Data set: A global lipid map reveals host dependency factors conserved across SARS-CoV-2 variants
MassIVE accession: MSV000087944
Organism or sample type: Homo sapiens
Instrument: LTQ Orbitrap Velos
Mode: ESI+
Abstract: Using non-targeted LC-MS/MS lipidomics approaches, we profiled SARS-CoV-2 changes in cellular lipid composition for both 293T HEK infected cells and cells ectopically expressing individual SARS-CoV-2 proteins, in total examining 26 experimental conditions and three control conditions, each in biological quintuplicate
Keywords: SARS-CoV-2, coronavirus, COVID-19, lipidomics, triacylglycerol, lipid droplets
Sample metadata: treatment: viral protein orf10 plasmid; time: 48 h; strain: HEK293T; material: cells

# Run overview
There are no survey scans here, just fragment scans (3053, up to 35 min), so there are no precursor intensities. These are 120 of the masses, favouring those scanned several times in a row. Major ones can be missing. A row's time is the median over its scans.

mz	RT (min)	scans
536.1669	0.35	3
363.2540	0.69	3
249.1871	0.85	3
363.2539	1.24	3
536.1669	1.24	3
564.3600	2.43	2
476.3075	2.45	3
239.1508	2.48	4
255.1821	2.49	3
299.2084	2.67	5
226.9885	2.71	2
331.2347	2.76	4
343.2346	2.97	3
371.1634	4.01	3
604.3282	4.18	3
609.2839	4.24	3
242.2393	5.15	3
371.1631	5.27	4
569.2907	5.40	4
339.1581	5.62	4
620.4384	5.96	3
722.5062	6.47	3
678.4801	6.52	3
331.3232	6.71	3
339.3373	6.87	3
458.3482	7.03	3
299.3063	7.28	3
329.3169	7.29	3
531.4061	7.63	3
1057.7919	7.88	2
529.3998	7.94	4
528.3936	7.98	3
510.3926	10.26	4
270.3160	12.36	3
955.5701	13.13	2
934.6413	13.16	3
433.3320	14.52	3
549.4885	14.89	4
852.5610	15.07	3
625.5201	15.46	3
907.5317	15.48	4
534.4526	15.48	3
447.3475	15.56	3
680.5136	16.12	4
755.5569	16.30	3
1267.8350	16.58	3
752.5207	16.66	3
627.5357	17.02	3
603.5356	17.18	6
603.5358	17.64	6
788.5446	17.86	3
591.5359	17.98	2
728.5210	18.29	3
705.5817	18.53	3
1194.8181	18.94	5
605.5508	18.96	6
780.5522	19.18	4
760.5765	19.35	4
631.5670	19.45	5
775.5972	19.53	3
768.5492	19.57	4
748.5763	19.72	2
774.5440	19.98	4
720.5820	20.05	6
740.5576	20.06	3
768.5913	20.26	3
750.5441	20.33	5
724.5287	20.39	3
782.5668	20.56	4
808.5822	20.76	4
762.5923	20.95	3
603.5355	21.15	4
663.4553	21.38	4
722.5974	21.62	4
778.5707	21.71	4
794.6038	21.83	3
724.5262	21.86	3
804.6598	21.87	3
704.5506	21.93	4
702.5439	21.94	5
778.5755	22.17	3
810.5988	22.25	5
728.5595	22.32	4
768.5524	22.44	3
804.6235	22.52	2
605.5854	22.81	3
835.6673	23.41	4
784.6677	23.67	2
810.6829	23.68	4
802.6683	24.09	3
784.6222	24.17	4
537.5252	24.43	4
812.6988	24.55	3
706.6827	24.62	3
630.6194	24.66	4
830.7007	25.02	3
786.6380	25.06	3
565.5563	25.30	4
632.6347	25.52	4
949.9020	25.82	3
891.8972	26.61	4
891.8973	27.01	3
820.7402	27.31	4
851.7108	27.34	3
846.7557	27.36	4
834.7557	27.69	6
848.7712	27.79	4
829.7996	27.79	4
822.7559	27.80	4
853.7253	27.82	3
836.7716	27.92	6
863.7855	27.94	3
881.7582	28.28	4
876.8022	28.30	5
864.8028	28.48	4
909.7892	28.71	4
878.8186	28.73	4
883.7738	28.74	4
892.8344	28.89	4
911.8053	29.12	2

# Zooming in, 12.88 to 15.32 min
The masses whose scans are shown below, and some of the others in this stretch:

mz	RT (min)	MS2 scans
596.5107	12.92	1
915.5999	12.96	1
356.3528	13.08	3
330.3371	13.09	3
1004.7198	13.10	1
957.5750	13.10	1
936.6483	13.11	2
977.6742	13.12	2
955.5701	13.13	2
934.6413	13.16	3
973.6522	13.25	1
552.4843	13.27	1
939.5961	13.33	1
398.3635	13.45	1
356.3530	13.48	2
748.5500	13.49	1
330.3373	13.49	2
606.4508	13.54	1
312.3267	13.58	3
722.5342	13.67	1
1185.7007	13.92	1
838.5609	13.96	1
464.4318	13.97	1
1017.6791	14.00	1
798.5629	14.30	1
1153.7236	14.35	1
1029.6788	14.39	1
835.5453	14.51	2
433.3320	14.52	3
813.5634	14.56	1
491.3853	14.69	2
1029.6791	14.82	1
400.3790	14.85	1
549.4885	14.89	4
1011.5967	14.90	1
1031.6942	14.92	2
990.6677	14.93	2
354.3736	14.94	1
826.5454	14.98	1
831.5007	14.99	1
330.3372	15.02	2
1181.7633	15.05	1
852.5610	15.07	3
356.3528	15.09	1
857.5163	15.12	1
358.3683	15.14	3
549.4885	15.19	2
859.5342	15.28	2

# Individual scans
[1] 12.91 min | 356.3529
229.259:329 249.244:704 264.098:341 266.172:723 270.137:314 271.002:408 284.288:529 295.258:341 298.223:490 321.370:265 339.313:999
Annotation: Composition C22H46NO2+; not identified further.

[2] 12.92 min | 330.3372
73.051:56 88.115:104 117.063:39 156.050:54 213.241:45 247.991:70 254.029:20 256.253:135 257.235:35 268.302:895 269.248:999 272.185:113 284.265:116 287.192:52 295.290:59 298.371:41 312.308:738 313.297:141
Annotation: Composition C20H44NO2+; not identified further. Much of the strong signal is not assigned to this ion.

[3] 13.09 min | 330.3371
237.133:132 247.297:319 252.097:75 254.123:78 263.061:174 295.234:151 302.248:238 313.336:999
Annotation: Ion formula probably C20H44NO2+.

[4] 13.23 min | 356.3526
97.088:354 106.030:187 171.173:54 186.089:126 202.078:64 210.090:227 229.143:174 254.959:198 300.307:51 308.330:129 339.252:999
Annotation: Composition C22H46NO2+; not identified further.

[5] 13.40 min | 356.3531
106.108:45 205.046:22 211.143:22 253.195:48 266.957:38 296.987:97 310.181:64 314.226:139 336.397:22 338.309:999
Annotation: Ion formula probably C22H46NO2+. Much of the strong signal is not assigned to this ion.

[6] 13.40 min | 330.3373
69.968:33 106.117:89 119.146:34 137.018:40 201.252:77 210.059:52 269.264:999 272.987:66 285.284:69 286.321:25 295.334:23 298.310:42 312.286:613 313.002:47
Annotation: Ion formula probably C20H44NO2+. Much of the strong signal is not assigned to this ion.

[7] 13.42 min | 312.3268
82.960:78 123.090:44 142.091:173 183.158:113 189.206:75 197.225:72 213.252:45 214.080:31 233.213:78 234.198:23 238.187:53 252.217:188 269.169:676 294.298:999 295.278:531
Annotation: Ion formula probably C20H42NO+. This scan alone may not settle the call. Much of the strong signal is not assigned to this ion.

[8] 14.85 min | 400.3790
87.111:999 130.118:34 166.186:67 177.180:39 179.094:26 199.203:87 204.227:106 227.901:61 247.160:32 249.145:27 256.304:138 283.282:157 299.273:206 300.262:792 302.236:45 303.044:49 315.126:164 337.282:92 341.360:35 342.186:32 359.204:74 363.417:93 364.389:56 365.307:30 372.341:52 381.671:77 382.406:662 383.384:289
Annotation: Ion formula probably C24H50NO3+. Much of the strong signal is not assigned to this ion.

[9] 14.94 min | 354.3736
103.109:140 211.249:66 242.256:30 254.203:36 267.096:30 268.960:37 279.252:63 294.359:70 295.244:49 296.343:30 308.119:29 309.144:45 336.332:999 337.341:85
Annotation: Ion formula probably C23H48NO+. This scan alone may not settle the call. Much of the strong signal is not assigned to this ion.

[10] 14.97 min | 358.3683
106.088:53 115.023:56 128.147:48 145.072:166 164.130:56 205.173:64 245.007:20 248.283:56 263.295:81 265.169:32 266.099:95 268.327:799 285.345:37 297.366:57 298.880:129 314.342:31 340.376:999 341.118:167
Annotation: Ion formula probably C22H48NO2+. Much of the strong signal is not assigned to this ion.

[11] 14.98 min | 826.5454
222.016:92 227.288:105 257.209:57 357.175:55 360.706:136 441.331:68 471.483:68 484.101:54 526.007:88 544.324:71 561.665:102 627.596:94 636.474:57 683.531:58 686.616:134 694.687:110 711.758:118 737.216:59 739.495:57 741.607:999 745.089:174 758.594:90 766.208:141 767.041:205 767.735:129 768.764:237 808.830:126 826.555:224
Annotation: Ion formula probably C41H81NO13P+. This ion alone may not settle the call. Much of the strong signal is not assigned to this ion.

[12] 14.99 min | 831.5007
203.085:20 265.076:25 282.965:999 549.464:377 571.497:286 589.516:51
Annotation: Likely the lipid PI 32:1 (C41H77O13P, [M+Na]+). This scan alone may not settle the call. Confidence 0.72.
Annotated peaks:
589.516: C36H70NaO4+

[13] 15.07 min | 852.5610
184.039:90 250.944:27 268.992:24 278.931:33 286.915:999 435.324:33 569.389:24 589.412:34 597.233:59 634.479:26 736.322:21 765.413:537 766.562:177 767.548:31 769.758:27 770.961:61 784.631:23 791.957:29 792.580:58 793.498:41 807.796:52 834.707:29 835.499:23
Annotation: Ion formula probably C48H79NNaO10+. This ion alone may not settle the call. Much of the strong signal is not assigned to this ion.

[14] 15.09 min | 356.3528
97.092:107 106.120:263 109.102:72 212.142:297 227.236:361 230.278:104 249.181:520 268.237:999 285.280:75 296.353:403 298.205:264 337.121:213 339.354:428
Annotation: Composition C22H46NO2+; not identified further.

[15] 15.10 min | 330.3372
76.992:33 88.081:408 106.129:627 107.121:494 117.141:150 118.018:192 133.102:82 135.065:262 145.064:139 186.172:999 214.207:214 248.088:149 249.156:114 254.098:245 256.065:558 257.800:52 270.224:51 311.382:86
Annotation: Ion formula probably C20H44NO2+. Much of the strong signal is not assigned to this ion.

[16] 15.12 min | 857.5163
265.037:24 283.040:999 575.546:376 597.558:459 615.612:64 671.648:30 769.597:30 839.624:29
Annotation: Likely the lipid PI 34:2 (C43H79O13P, [M+Na]+). This scan alone may not settle the call. Confidence 0.70.
Annotated peaks:
597.558: C39H74NaO2+

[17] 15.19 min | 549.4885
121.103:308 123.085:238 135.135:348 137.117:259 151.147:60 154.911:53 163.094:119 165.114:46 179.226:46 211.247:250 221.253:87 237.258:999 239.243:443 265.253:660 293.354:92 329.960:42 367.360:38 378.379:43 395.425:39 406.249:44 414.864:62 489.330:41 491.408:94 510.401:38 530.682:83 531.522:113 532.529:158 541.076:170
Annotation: Composition C35H65O4+; not identified further.

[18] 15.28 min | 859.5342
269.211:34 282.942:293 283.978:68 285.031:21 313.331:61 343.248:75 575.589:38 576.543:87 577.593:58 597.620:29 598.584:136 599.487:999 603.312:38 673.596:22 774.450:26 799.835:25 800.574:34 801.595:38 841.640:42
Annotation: C45H80O13P+; most likely C45H79O13P as [M+H]+. No structure assigned. This scan alone may not settle the call. Confidence 0.76.
Annotated peaks:
343.248: C19H35O5+
577.593: C39H77O2+
599.487: C35H67O7+

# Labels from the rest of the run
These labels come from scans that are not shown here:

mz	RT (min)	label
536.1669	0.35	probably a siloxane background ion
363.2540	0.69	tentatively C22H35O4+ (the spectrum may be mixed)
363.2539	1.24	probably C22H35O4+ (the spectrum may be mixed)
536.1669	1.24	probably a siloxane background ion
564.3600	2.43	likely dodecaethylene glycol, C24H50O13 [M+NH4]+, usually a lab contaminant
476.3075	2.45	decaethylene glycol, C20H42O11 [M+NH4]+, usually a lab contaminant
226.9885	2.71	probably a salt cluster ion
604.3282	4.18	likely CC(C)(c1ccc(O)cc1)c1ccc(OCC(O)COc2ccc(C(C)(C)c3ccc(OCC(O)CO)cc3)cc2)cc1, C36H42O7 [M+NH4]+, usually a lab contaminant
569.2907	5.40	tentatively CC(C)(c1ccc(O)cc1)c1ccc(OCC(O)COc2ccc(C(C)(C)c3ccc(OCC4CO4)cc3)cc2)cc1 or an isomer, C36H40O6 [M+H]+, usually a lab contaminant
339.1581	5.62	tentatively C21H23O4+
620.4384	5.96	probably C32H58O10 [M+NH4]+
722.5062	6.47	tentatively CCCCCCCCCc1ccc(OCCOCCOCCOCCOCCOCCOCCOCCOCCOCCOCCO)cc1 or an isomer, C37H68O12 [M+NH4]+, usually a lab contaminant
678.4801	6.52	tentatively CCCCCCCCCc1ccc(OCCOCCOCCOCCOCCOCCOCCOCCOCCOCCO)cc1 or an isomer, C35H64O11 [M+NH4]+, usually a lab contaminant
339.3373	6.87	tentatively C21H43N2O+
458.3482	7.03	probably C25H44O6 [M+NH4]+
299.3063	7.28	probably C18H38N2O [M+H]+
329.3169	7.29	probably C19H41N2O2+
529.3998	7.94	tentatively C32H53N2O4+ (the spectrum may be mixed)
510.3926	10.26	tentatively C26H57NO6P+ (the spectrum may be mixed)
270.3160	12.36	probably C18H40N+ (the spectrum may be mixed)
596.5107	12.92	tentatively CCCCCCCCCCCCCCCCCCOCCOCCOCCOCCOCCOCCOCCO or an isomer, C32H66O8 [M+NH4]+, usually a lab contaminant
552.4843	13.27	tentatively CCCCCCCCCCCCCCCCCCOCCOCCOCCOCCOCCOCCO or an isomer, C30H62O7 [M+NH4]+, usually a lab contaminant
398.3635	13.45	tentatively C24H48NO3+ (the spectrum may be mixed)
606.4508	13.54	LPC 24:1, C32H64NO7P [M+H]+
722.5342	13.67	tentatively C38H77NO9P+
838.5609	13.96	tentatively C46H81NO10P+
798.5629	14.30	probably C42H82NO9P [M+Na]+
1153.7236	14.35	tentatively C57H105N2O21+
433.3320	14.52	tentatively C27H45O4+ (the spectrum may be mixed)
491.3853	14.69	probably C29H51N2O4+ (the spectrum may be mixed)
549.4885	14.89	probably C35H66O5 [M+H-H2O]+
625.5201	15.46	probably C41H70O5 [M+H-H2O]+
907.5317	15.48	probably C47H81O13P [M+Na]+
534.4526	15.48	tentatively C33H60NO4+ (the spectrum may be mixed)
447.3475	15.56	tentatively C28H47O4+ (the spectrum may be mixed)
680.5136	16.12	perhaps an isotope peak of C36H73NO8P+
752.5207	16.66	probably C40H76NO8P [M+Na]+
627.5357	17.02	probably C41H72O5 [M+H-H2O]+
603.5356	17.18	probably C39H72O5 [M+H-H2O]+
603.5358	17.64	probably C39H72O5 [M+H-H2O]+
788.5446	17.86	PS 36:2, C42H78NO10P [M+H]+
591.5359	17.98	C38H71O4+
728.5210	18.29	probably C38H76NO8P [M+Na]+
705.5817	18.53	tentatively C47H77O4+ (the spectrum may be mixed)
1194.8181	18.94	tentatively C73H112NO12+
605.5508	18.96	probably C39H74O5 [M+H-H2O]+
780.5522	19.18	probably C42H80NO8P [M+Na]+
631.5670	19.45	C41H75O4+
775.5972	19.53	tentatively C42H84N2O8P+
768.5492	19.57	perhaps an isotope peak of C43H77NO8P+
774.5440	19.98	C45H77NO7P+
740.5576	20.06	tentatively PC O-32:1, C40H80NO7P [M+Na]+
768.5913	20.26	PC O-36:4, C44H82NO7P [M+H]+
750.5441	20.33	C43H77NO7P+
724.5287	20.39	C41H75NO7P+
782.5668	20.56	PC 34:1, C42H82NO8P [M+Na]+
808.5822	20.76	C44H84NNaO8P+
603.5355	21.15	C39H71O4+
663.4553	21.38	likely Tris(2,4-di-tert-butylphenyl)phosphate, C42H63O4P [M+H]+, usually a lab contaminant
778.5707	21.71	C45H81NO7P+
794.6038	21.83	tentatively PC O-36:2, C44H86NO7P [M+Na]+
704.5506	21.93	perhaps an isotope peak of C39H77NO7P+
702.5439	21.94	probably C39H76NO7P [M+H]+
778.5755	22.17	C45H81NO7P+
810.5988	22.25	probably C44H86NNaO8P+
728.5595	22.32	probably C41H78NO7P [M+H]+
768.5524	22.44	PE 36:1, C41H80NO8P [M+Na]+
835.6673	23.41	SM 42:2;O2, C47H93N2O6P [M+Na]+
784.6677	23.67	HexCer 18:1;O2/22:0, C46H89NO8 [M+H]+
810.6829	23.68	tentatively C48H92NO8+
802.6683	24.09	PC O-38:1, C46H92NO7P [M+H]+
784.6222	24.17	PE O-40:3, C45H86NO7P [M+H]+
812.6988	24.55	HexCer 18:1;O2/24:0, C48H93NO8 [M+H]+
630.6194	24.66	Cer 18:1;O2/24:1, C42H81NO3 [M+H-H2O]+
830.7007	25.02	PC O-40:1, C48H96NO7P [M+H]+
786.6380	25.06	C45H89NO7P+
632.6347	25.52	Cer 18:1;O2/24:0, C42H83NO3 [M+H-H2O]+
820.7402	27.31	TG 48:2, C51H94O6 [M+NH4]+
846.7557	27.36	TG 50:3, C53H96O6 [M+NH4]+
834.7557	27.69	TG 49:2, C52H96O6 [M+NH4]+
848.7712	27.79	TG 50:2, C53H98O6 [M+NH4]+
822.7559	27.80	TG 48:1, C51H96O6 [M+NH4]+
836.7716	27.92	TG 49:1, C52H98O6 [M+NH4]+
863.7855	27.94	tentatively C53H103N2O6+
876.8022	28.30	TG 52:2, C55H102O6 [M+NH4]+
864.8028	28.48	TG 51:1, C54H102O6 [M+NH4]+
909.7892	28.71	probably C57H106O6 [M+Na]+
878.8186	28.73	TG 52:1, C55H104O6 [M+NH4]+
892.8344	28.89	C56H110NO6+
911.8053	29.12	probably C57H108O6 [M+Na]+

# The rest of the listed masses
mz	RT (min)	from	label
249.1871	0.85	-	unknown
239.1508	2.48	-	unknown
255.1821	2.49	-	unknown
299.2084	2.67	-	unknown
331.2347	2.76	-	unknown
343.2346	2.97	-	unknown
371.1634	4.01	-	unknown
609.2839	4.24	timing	probably [M+Na]+ of the molecule that gives 604.3282 (C36H42O7), usually a lab contaminant
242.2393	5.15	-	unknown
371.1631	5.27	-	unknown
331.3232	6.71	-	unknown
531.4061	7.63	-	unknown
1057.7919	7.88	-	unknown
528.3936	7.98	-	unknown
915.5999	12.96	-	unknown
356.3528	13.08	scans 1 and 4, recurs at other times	probably C22H46NO2+ (perhaps background, or a peak's tail)
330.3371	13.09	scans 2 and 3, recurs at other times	probably C20H44NO2+ (the spectrum may be mixed) (perhaps background, or a peak's tail)
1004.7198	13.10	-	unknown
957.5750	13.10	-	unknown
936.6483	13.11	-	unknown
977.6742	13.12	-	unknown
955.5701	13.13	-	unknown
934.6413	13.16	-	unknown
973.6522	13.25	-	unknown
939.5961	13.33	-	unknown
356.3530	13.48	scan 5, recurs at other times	tentatively C22H46NO2+ (the spectrum may be mixed) (perhaps background, or a peak's tail)
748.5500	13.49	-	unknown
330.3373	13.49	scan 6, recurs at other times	tentatively C20H44NO2+ (the spectrum may be mixed) (perhaps background, or a peak's tail)
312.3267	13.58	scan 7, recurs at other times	tentatively C20H42NO+ (the spectrum may be mixed) (perhaps background, or a peak's tail)
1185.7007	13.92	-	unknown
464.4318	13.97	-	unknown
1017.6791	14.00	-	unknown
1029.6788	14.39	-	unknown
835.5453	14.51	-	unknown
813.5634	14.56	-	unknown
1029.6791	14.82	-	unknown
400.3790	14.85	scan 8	tentatively C24H50NO3+ (the spectrum may be mixed)
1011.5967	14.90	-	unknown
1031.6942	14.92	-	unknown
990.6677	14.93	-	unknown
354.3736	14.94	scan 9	tentatively C23H48NO+ (the spectrum may be mixed)
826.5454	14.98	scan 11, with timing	probably [M+NH4]+ of the molecule that gives 831.5007 (likely PI 32:1)
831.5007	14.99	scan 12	likely PI 32:1, C41H77O13P [M+Na]+
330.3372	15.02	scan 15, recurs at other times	tentatively C20H44NO2+ (the spectrum may be mixed) (perhaps background, or a peak's tail)
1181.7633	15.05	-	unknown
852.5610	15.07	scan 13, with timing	tentatively C48H79NNaO10+ (the spectrum may be mixed), though it may just be [M+NH4]+ of the molecule that gives 857.5163 (likely PI 34:2)
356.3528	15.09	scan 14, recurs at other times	probably C22H46NO2+ (perhaps background, or a peak's tail)
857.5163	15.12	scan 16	likely PI 34:2, C43H79O13P [M+Na]+
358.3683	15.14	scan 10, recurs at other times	tentatively C22H48NO2+ (the spectrum may be mixed) (perhaps background, or a peak's tail)
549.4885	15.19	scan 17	probably C35H65O4+
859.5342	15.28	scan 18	probably C45H79O13P [M+H]+
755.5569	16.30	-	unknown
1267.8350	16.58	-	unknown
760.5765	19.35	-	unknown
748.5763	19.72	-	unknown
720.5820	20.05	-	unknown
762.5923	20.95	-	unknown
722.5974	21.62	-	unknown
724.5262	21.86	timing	probably [M+Na]+ of the molecule that gives 702.5439 (C39H76NO7P)
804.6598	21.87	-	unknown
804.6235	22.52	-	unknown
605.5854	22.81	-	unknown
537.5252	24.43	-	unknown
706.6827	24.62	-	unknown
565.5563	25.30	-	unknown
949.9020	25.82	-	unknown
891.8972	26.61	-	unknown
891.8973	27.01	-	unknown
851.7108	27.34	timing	probably [M+Na]+ of the molecule that gives 846.7557 (TG 50:3)
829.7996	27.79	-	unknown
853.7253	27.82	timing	probably [M+Na]+ of the molecule that gives 848.7712 (TG 50:2)
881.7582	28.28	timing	probably [M+Na]+ of the molecule that gives 876.8022 (TG 52:2)
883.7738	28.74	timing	probably [M+Na]+ of the molecule that gives 878.8186 (TG 52:1)

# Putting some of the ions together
- At 4.18 min, 2 masses probably come from one molecule, likely CC(C)(c1ccc(O)cc1)c1ccc(OCC(O)COc2ccc(C(C)(C)c3ccc(OCC(O)CO)cc3)cc2)cc1 (C36H42O7), usually a lab contaminant: 604.3282 [M+NH4]+ and 609.2839 [M+Na]+.
- At 14.99 min, 2 masses probably come from one molecule, likely PI 32:1 (C41H77O13P): 831.5007 [M+Na]+ and 826.5454 [M+NH4]+.
- At 21.94 min, 2 masses probably come from one molecule, C39H76NO7P: 702.5439 [M+H]+ and 724.5262 [M+Na]+.
- At 27.36 min, 2 masses probably come from one molecule, TG 50:3 (C53H96O6): 846.7557 [M+NH4]+ and 851.7108 [M+Na]+.
- At 27.79 min, 2 masses probably come from one molecule, TG 50:2 (C53H98O6): 848.7712 [M+NH4]+ and 853.7253 [M+Na]+.
- At 28.30 min, 2 masses probably come from one molecule, TG 52:2 (C55H102O6): 876.8022 [M+NH4]+ and 881.7582 [M+Na]+.
- At 28.73 min, 2 masses probably come from one molecule, TG 52:1 (C55H104O6): 878.8186 [M+NH4]+ and 883.7738 [M+Na]+.